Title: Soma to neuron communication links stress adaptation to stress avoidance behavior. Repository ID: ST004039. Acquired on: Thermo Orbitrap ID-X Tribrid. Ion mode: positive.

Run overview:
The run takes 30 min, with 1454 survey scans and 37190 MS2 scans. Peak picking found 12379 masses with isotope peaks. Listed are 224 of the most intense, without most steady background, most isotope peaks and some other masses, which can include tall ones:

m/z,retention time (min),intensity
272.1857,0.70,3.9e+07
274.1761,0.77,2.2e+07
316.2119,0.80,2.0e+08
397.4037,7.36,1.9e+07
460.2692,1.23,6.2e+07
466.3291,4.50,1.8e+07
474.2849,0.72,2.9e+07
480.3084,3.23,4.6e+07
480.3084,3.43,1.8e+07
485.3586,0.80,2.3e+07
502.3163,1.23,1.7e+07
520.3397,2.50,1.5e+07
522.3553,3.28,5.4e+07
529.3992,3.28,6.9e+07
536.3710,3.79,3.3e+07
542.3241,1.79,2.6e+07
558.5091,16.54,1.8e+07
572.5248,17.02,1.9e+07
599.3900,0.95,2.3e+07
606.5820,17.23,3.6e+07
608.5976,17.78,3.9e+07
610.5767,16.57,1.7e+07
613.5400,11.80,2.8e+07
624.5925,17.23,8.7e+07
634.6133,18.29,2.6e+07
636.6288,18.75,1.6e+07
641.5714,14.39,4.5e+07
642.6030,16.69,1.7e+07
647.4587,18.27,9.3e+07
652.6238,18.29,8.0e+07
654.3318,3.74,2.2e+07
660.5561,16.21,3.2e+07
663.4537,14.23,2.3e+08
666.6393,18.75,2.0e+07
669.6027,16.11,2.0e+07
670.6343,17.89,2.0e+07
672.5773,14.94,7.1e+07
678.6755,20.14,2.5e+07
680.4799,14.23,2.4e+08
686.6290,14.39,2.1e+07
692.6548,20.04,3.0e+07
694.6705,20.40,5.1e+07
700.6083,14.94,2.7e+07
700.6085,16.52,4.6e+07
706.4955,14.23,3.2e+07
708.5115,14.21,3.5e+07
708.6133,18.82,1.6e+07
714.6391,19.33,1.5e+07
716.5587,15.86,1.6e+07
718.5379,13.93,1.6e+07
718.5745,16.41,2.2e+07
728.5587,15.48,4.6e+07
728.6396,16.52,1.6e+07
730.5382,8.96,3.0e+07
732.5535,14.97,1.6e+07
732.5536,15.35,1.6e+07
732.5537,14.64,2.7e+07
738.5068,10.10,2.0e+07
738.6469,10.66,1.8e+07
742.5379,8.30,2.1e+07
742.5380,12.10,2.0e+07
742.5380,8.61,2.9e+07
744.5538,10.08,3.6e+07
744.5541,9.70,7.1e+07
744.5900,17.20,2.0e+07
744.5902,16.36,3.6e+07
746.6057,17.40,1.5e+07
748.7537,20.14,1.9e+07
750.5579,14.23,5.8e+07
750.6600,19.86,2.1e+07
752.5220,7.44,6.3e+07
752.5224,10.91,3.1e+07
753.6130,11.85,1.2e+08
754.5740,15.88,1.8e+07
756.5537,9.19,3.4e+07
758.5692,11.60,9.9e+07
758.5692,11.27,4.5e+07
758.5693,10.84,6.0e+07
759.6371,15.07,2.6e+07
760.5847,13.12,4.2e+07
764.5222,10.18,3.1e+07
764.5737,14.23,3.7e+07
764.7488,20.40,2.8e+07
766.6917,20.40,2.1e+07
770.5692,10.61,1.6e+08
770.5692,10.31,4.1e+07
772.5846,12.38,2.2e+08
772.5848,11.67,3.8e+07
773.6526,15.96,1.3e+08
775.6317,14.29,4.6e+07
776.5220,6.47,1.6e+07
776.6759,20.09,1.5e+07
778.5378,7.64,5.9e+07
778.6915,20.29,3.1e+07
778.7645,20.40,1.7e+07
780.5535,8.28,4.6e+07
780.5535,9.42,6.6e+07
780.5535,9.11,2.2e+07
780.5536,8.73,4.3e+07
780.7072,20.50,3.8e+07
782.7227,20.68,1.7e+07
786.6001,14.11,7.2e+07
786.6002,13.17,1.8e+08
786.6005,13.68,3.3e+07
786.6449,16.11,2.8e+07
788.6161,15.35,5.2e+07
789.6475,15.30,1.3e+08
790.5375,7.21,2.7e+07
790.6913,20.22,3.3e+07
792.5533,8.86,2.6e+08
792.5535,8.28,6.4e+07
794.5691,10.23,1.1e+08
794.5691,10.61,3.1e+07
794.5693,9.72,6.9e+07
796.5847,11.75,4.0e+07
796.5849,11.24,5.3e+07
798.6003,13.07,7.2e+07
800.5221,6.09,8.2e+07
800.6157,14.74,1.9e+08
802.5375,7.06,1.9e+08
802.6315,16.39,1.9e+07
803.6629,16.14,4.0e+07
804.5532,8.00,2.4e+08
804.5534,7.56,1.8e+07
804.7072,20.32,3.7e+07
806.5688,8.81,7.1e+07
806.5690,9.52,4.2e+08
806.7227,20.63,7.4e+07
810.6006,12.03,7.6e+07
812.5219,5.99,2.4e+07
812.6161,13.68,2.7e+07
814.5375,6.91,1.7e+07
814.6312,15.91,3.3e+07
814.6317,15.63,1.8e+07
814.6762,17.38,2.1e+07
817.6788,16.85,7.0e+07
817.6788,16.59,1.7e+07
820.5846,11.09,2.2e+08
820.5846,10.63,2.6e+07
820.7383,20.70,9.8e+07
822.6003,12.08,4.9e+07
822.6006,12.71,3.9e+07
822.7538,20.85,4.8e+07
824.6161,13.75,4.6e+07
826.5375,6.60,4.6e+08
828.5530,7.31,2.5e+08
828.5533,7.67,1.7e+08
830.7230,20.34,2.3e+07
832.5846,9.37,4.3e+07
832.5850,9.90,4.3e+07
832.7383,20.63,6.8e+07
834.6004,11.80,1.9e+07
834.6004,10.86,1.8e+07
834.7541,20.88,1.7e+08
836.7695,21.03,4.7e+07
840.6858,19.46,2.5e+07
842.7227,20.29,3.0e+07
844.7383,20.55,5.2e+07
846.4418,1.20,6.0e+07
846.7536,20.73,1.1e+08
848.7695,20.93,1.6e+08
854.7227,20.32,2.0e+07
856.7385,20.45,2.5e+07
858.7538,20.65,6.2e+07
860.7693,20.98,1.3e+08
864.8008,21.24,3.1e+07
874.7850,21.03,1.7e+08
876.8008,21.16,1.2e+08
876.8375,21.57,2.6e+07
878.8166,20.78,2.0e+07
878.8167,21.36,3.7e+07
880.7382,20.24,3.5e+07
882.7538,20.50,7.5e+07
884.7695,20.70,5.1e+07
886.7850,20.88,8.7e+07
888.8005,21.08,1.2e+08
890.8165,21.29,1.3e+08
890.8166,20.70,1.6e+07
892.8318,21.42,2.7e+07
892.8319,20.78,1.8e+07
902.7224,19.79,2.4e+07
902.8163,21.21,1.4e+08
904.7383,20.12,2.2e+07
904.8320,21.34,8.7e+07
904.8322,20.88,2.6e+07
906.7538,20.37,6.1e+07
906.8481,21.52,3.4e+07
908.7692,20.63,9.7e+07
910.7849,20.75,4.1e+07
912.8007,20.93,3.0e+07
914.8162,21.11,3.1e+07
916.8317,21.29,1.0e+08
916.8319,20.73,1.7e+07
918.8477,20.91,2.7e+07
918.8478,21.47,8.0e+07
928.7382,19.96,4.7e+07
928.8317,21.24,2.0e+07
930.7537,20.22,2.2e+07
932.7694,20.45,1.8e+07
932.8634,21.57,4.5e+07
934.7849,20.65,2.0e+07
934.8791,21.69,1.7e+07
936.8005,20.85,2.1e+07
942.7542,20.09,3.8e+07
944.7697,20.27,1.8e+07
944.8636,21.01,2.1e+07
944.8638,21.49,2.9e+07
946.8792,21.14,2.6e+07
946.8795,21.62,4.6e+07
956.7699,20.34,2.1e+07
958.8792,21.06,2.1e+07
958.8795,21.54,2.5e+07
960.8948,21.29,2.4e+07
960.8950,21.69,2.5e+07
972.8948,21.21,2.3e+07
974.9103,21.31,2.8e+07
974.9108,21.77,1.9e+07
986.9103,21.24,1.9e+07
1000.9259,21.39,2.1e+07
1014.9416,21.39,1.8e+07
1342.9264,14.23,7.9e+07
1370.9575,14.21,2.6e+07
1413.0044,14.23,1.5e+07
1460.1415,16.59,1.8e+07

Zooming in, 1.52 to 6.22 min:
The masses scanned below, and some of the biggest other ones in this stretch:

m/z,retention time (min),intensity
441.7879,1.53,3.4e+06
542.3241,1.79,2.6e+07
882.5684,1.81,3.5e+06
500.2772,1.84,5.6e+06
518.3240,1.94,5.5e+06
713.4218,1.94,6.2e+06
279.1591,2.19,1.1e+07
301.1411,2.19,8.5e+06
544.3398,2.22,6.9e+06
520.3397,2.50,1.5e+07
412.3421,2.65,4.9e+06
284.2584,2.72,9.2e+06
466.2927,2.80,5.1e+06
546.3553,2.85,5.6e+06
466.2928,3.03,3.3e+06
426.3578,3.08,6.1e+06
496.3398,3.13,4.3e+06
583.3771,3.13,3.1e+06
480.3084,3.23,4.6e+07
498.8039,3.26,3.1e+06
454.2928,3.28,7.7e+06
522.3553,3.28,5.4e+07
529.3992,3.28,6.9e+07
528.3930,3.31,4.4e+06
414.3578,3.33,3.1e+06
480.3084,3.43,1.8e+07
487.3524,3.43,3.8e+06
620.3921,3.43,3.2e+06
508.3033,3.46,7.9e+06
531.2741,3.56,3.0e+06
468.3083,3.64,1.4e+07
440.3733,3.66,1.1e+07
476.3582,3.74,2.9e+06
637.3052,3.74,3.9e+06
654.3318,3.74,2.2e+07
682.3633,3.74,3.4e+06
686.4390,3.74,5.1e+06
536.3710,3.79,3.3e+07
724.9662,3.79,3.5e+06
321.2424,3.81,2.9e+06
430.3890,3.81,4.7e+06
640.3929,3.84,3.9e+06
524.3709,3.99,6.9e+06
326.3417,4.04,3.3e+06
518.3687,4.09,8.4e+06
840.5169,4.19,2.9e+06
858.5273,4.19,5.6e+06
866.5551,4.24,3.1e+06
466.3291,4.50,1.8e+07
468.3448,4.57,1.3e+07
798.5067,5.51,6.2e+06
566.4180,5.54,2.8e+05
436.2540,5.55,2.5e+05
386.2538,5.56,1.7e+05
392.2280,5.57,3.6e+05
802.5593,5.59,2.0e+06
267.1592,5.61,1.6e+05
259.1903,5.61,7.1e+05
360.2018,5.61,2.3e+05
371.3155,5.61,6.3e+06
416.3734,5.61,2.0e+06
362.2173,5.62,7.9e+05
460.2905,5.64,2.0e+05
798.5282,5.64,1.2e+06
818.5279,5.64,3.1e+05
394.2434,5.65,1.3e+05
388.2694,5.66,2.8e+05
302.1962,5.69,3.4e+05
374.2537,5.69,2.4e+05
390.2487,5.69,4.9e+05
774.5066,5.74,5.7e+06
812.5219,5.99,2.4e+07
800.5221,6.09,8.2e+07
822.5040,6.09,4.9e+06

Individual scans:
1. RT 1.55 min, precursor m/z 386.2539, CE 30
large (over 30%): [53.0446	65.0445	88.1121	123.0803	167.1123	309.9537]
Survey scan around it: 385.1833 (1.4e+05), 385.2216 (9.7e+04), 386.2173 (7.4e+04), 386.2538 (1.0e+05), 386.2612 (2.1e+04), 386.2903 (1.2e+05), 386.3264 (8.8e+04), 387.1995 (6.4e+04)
Ion formula probably C20H36NO6+. A better scan would help confirm this. Much of the strong signal is not assigned to this ion. The spectrum may be mixed.

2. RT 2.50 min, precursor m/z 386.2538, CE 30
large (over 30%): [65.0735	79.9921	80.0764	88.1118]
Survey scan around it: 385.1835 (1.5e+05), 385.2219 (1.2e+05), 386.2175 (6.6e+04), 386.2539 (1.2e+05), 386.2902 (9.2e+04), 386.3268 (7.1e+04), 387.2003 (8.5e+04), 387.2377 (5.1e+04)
Ion formula probably C20H36NO6+. A better scan would help confirm this. Much of the strong signal is not assigned to this ion. The spectrum may be mixed.

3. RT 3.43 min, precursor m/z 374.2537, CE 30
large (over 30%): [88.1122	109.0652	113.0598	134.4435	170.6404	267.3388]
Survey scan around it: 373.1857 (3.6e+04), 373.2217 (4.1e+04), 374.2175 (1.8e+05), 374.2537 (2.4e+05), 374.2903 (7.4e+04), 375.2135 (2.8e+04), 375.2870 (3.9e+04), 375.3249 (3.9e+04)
Ion formula probably C19H36NO6+. The spectrum may be mixed.
Fragment ions: 113.0598 = C6H9O2+; 109.0652 = C7H9O+; 88.1122 = C5H14N+

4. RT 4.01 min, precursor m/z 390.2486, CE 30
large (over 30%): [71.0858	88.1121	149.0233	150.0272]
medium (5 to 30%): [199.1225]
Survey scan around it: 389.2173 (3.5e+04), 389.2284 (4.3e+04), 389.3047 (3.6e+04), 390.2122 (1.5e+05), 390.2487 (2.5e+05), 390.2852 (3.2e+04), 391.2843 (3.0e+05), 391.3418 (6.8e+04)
Ion formula probably C19H36NO7+. A better scan would help confirm this.
Fragment ions: 149.0233 = C8H5O3+; 88.1121 = C5H14N+; 71.0858 = C5H11+

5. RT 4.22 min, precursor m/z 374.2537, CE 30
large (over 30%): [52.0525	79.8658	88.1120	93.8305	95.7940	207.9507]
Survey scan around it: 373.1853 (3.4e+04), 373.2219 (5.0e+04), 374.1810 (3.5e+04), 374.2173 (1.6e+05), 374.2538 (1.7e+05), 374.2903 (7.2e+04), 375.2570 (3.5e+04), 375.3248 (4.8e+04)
Ion formula probably C19H36NO6+. A better scan would help confirm this. Much of the strong signal is not assigned to this ion. The spectrum may be mixed.

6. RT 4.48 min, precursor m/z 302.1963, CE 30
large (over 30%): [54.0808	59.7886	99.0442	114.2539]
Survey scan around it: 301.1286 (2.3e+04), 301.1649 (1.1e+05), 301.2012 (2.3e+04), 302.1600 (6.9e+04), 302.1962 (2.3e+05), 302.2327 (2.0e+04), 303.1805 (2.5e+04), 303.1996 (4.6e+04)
Ion formula C15H28NO5+; adduct and structure open. A better scan would help confirm this. Much of the strong signal is not assigned to this ion.

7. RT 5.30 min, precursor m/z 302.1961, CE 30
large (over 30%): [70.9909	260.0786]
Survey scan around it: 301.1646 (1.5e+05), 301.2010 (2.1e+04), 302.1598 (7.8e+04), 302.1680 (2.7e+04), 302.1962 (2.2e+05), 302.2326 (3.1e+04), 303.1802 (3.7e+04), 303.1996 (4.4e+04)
Ion formula probably C15H28NO5+. A better scan would help confirm this. Much of the strong signal is not assigned to this ion.

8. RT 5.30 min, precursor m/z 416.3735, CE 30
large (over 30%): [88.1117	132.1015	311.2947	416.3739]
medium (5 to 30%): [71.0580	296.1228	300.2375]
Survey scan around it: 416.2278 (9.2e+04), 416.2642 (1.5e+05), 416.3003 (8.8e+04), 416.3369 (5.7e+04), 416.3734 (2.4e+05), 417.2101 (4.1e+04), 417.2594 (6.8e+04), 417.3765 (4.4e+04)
Ion C24H50NO4+, likely [M+H]+ of C24H49NO4; structure open. The spectrum may be mixed.
Fragment ions: 416.3739 = C24H50NO4+ precursor; 311.2947 = C20H39O2+; 132.1015 = C6H14NO2+; 88.1117 = C5H14N+
Ranked candidates for C24H49NO4 [M+H]+: CCCCCCCCCCCCCCCCCC(=O)OCCN(CCO)CCO (0.48); not listed (0.52)

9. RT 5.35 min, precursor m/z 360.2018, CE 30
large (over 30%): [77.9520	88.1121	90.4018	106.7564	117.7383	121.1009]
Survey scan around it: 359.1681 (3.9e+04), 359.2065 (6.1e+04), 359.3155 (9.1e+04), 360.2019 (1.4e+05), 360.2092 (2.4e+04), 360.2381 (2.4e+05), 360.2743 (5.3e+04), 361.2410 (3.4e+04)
Ion formula probably C17H30NO7+. A better scan would help confirm this. Much of the strong signal is not assigned to this ion. The spectrum may be mixed.

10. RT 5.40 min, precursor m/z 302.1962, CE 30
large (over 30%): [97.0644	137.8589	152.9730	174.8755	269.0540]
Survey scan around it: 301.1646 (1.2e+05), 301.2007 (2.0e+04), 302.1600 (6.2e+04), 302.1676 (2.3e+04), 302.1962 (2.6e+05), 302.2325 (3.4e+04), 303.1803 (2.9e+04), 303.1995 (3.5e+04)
Ion formula probably C15H28NO5+. A better scan would help confirm this. Much of the strong signal is not assigned to this ion.

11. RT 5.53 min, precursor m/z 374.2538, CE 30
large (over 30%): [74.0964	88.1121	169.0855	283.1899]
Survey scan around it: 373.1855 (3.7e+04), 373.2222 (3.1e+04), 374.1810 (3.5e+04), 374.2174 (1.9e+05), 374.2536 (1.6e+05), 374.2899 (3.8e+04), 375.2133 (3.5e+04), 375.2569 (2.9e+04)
Ion formula probably C19H36NO6+. A better scan would help confirm this. The spectrum may be mixed.
Fragment ions: 283.1899 = C16H27O4+ (C3H9NO2 lost); 169.0855 = C9H13O3+; 88.1121 = C5H14N+; 74.0964 = C4H12N+

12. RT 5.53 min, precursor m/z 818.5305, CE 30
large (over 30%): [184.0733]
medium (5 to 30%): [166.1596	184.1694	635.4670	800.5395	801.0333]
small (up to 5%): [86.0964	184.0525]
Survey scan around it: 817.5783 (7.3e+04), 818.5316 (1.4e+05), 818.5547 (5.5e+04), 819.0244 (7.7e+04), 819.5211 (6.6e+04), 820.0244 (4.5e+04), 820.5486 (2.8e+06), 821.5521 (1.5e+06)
Ion formula probably C44H78NNaO9P+. This ion alone may not settle the call.
Fragment ions: 635.4670 = C41H63O5+; 184.1694 = C11H22NO+; 166.1596 = C11H20N+; 86.0964 = C5H12N+

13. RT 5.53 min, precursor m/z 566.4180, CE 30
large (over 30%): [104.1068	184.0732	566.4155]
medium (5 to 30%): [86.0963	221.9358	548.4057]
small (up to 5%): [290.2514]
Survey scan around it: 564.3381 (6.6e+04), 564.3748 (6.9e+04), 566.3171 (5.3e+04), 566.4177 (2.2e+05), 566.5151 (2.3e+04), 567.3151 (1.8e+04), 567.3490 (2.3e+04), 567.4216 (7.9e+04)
lysophosphatidylcholine; LPC 21:0; C29H60NO7P; [M+H]+.
Fragment ions: 566.4155 = C29H61NO7P+ precursor; 548.4057 = C29H59NO6P+ (H2O lost); 184.0732 = C5H15NO4P+; 104.1068 = C5H14NO+; 86.0963 = C5H12N+

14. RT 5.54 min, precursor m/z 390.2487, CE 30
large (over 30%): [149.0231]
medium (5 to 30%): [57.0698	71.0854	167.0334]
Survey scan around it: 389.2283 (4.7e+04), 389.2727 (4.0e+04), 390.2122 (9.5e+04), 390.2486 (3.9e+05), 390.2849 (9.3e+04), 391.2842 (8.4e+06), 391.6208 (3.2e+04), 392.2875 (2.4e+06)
Fragments with one fitting formula: 71.0854 C5H11+, 57.0698 C4H9+.

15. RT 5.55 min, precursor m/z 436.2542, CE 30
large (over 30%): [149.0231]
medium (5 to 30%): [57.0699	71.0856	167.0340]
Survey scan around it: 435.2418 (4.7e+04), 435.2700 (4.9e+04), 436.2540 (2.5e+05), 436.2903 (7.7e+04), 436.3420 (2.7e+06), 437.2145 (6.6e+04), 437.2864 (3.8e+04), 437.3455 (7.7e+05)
Fragments with one fitting formula: 71.0856 C5H11+, 57.0699 C4H9+. The spectrum may be mixed.

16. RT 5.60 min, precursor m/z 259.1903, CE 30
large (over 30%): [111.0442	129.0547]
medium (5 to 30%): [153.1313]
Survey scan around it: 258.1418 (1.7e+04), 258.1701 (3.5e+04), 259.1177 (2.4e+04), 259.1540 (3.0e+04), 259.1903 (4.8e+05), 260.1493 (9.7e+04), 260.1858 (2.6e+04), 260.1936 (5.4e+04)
Ion formula C14H27O4+; adduct and structure open.
Fragment ions: 129.0547 = C6H9O3+; 111.0442 = C6H7O2+
Ranked candidates for C14H26O4 [M+H]+: dibutyladipate, CCCCOC(=O)CCCCC(=O)OCCCC (0.13); Diisobutyl adipate, CC(C)COC(=O)CCCCC(=O)OCC(C)C (0.10); not listed (0.77)

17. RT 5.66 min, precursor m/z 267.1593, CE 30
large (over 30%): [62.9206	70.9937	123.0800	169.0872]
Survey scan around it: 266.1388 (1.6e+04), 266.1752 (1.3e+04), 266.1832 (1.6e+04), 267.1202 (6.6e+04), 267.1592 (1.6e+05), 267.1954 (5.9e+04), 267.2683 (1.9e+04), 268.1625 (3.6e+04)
Ion formula C15H23O4+; adduct and structure open. A better scan would help confirm this.

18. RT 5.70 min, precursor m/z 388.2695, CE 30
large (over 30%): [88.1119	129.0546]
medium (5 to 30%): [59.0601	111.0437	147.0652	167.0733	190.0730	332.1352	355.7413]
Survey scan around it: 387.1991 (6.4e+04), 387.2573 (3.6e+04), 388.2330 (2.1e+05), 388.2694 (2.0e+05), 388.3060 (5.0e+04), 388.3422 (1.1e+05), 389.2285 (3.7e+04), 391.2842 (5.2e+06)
Ion formula C20H38NO6+; adduct and structure open. A better scan would help confirm this. The spectrum may be mixed.
Fragment ions: 167.0733 = C12H9N+•; 147.0652 = C6H11O4+; 129.0546 = C6H9O3+; 111.0437 = C6H7O2+; 88.1119 = C5H14N+

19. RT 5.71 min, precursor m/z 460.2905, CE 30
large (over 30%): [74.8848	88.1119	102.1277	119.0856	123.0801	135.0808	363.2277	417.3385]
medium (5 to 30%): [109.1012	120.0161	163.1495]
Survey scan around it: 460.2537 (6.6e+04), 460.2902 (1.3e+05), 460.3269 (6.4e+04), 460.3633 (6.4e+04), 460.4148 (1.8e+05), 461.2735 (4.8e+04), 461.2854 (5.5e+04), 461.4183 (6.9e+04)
Ion formula probably C23H42NO8+. The call may need more than this one scan. The spectrum may be mixed.
Fragment ions: 135.0808 = C9H11O+; 123.0801 = C8H11O+; 119.0856 = C9H11+; 109.1012 = C8H13+

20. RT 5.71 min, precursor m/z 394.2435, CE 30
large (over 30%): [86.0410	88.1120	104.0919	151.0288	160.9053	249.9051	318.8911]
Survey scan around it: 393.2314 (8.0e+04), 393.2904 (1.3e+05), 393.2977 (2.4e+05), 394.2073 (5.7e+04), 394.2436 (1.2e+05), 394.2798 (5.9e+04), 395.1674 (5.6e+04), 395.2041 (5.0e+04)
Ion formula probably C18H36NO8+. This ion alone may not settle the call. Much of the strong signal is not assigned to this ion. The spectrum may be mixed.

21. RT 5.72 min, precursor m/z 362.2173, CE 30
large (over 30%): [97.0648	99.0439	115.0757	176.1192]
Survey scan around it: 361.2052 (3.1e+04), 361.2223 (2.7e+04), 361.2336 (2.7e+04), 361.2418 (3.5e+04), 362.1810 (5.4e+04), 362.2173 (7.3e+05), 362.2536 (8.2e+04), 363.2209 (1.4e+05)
Ion formula probably C17H32NO7+.
Fragment ions: 176.1192 = C12H16O+•; 115.0757 = C6H11O2+; 99.0439 = C5H7O2+; 97.0648 = C6H9O+
Ranked candidates for C17H28O7 [M+NH4]+: [6-oxo-6-(2-prop-2-enoyloxyethoxy)hexyl] 6-hydroxyhexanoate, C=CC(=O)OCCOC(=O)CCCCCOC(=O)CCCCCO (0.30); not listed (0.70)

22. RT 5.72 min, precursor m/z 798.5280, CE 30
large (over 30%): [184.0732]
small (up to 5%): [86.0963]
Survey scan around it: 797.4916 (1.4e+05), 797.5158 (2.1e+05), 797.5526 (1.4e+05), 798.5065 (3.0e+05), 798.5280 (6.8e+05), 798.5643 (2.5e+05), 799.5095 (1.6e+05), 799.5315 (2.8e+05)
Ion formula probably C43H77NO10P+.
Fragment ions: 184.0732 = C5H15NO4P+; 86.0963 = C5H12N+

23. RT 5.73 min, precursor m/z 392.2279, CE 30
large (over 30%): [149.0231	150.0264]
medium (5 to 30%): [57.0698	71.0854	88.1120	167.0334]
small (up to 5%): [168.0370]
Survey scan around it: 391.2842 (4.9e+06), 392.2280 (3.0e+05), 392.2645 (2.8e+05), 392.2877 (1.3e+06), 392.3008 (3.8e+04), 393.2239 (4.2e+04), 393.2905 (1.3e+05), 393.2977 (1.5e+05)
Ion formula probably C18H34NO8+. This ion alone may not settle the call. The spectrum may be mixed.
Fragment ions: 167.0334 = C8H7O4+; 149.0231 = C8H5O3+; 88.1120 = C5H14N+; 71.0854 = C5H11+; 57.0698 = C4H9+

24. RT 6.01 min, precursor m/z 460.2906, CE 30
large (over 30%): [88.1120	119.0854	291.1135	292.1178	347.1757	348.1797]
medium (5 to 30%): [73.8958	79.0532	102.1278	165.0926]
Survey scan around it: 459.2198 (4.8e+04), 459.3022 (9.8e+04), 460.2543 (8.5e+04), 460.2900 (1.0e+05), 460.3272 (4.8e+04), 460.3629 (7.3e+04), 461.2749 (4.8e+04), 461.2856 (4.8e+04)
Fragments with one fitting formula: 119.0854 C9H11+, 102.1278 C6H16N+, 88.1120 C5H14N+. The spectrum may be mixed.

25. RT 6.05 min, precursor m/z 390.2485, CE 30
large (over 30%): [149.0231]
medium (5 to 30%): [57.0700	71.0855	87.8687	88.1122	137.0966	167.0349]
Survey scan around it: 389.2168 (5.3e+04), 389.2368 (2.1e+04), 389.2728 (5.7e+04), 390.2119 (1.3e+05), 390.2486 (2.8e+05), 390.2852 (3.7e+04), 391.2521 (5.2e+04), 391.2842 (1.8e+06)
Fragments with one fitting formula: 88.1122 C5H14N+, 71.0855 C5H11+, 57.0700 C4H9+.

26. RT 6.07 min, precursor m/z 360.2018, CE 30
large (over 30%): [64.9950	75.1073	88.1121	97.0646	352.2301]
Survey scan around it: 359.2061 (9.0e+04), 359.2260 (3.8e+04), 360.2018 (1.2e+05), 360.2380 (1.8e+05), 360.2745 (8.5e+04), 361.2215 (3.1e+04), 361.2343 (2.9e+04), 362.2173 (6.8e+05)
Ion formula probably C17H30NO7+. This ion alone may not settle the call. Much of the strong signal is not assigned to this ion. The spectrum may be mixed.

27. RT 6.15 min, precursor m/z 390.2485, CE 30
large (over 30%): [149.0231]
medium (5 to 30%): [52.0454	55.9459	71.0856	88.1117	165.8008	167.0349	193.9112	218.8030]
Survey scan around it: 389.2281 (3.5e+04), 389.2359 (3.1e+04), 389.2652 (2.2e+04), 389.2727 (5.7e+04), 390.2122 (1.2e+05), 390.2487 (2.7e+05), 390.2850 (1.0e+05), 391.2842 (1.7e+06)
Fragments with one fitting formula: 88.1117 C5H14N+, 71.0856 C5H11+.

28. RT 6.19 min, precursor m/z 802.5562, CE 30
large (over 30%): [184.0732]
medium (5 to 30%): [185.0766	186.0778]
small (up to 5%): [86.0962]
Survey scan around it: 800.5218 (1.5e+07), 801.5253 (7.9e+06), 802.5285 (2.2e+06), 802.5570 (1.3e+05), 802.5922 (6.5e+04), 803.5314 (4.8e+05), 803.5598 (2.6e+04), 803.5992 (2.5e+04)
Ion formula probably C43H81NO10P+. The spectrum may be mixed.
Fragment ions: 184.0732 = C5H15NO4P+; 86.0962 = C5H12N+

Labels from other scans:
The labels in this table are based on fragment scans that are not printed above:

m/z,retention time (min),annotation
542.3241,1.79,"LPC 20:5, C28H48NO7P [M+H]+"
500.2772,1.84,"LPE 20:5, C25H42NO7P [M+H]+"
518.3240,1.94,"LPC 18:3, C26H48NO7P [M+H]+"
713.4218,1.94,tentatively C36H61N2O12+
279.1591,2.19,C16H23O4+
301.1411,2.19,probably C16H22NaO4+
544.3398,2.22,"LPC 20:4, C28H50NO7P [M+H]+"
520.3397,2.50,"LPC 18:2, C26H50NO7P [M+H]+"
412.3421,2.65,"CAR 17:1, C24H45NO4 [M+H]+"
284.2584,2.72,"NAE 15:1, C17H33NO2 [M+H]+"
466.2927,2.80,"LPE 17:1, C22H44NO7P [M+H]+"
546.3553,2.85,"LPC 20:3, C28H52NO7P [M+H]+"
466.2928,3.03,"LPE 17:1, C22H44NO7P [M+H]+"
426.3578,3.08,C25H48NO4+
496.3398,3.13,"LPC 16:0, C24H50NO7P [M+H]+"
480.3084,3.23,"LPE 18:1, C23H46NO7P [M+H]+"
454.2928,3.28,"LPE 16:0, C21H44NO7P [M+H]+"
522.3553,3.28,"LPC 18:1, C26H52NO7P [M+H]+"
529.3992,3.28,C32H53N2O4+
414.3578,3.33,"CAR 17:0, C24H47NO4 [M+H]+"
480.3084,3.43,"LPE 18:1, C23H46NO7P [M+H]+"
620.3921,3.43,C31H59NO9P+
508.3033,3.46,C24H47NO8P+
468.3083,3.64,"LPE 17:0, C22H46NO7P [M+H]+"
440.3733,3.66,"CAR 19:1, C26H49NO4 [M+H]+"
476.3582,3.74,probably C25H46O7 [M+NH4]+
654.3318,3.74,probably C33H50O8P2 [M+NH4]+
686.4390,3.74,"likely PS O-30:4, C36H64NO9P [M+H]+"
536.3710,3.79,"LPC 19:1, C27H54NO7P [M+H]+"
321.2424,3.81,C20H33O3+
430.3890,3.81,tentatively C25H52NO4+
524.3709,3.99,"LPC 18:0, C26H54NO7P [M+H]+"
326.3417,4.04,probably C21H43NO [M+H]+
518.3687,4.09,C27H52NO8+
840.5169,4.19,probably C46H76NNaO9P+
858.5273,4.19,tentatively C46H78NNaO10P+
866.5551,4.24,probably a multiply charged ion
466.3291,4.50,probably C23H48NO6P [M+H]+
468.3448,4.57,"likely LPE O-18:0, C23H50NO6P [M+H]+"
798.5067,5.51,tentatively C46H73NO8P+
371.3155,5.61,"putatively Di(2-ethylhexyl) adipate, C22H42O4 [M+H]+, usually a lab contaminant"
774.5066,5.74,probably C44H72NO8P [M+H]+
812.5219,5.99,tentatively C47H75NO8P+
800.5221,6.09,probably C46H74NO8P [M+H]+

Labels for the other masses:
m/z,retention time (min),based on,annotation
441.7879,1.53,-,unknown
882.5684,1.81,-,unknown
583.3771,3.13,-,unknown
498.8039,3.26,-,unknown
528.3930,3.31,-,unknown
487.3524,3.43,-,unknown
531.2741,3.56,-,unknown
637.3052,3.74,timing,probably [M+H]+ of the molecule that gives 654.3318 (C33H50O8P2)
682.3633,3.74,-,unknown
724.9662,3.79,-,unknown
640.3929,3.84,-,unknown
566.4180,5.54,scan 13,"LPC 21:0, C29H60NO7P [M+H]+"
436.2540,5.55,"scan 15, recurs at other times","unknown (perhaps background, or a peak's tail)"
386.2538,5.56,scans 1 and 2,tentatively C20H36NO6+ (the spectrum may be mixed)
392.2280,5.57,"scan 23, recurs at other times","tentatively C18H34NO8+ (the spectrum may be mixed) (perhaps background, or a peak's tail)"
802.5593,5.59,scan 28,tentatively C43H81NO10P+ (the spectrum may be mixed)
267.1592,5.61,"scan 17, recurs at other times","probably C15H23O4+ (perhaps background, or a peak's tail)"
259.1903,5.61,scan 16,C14H27O4+
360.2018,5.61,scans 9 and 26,tentatively C17H30NO7+ (the spectrum may be mixed)
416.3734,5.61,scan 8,probably C24H49NO4 [M+H]+ (the spectrum may be mixed)
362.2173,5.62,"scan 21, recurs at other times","tentatively C17H32NO7+ (perhaps background, or a peak's tail)"
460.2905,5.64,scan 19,tentatively C23H42NO8+ (the spectrum may be mixed)
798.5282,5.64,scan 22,tentatively C43H77NO10P+
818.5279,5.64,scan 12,tentatively C44H78NNaO9P+
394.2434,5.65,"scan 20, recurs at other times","tentatively C18H36NO8+ (the spectrum may be mixed) (perhaps background, or a peak's tail)"
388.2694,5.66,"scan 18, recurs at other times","probably C20H38NO6+ (the spectrum may be mixed) (perhaps background, or a peak's tail)"
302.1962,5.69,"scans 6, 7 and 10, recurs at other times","probably C15H28NO5+ (the spectrum may be mixed) (perhaps background, or a peak's tail)"
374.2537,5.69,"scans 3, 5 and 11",tentatively C19H36NO6+ (the spectrum may be mixed)
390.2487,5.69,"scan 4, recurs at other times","tentatively C19H36NO7+ (perhaps background, or a peak's tail)"
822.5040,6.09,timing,probably [M+Na]+ of the molecule that gives 800.5221 (C46H74NO8P)

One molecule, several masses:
- At 3.74 min, 2 masses probably come from one molecule, C33H50O8P2: 654.3318 [M+NH4]+ and 637.3052 [M+H]+.
- At 6.09 min, 2 masses probably come from one molecule, C46H74NO8P: 800.5221 [M+H]+ and 822.5040 [M+Na]+.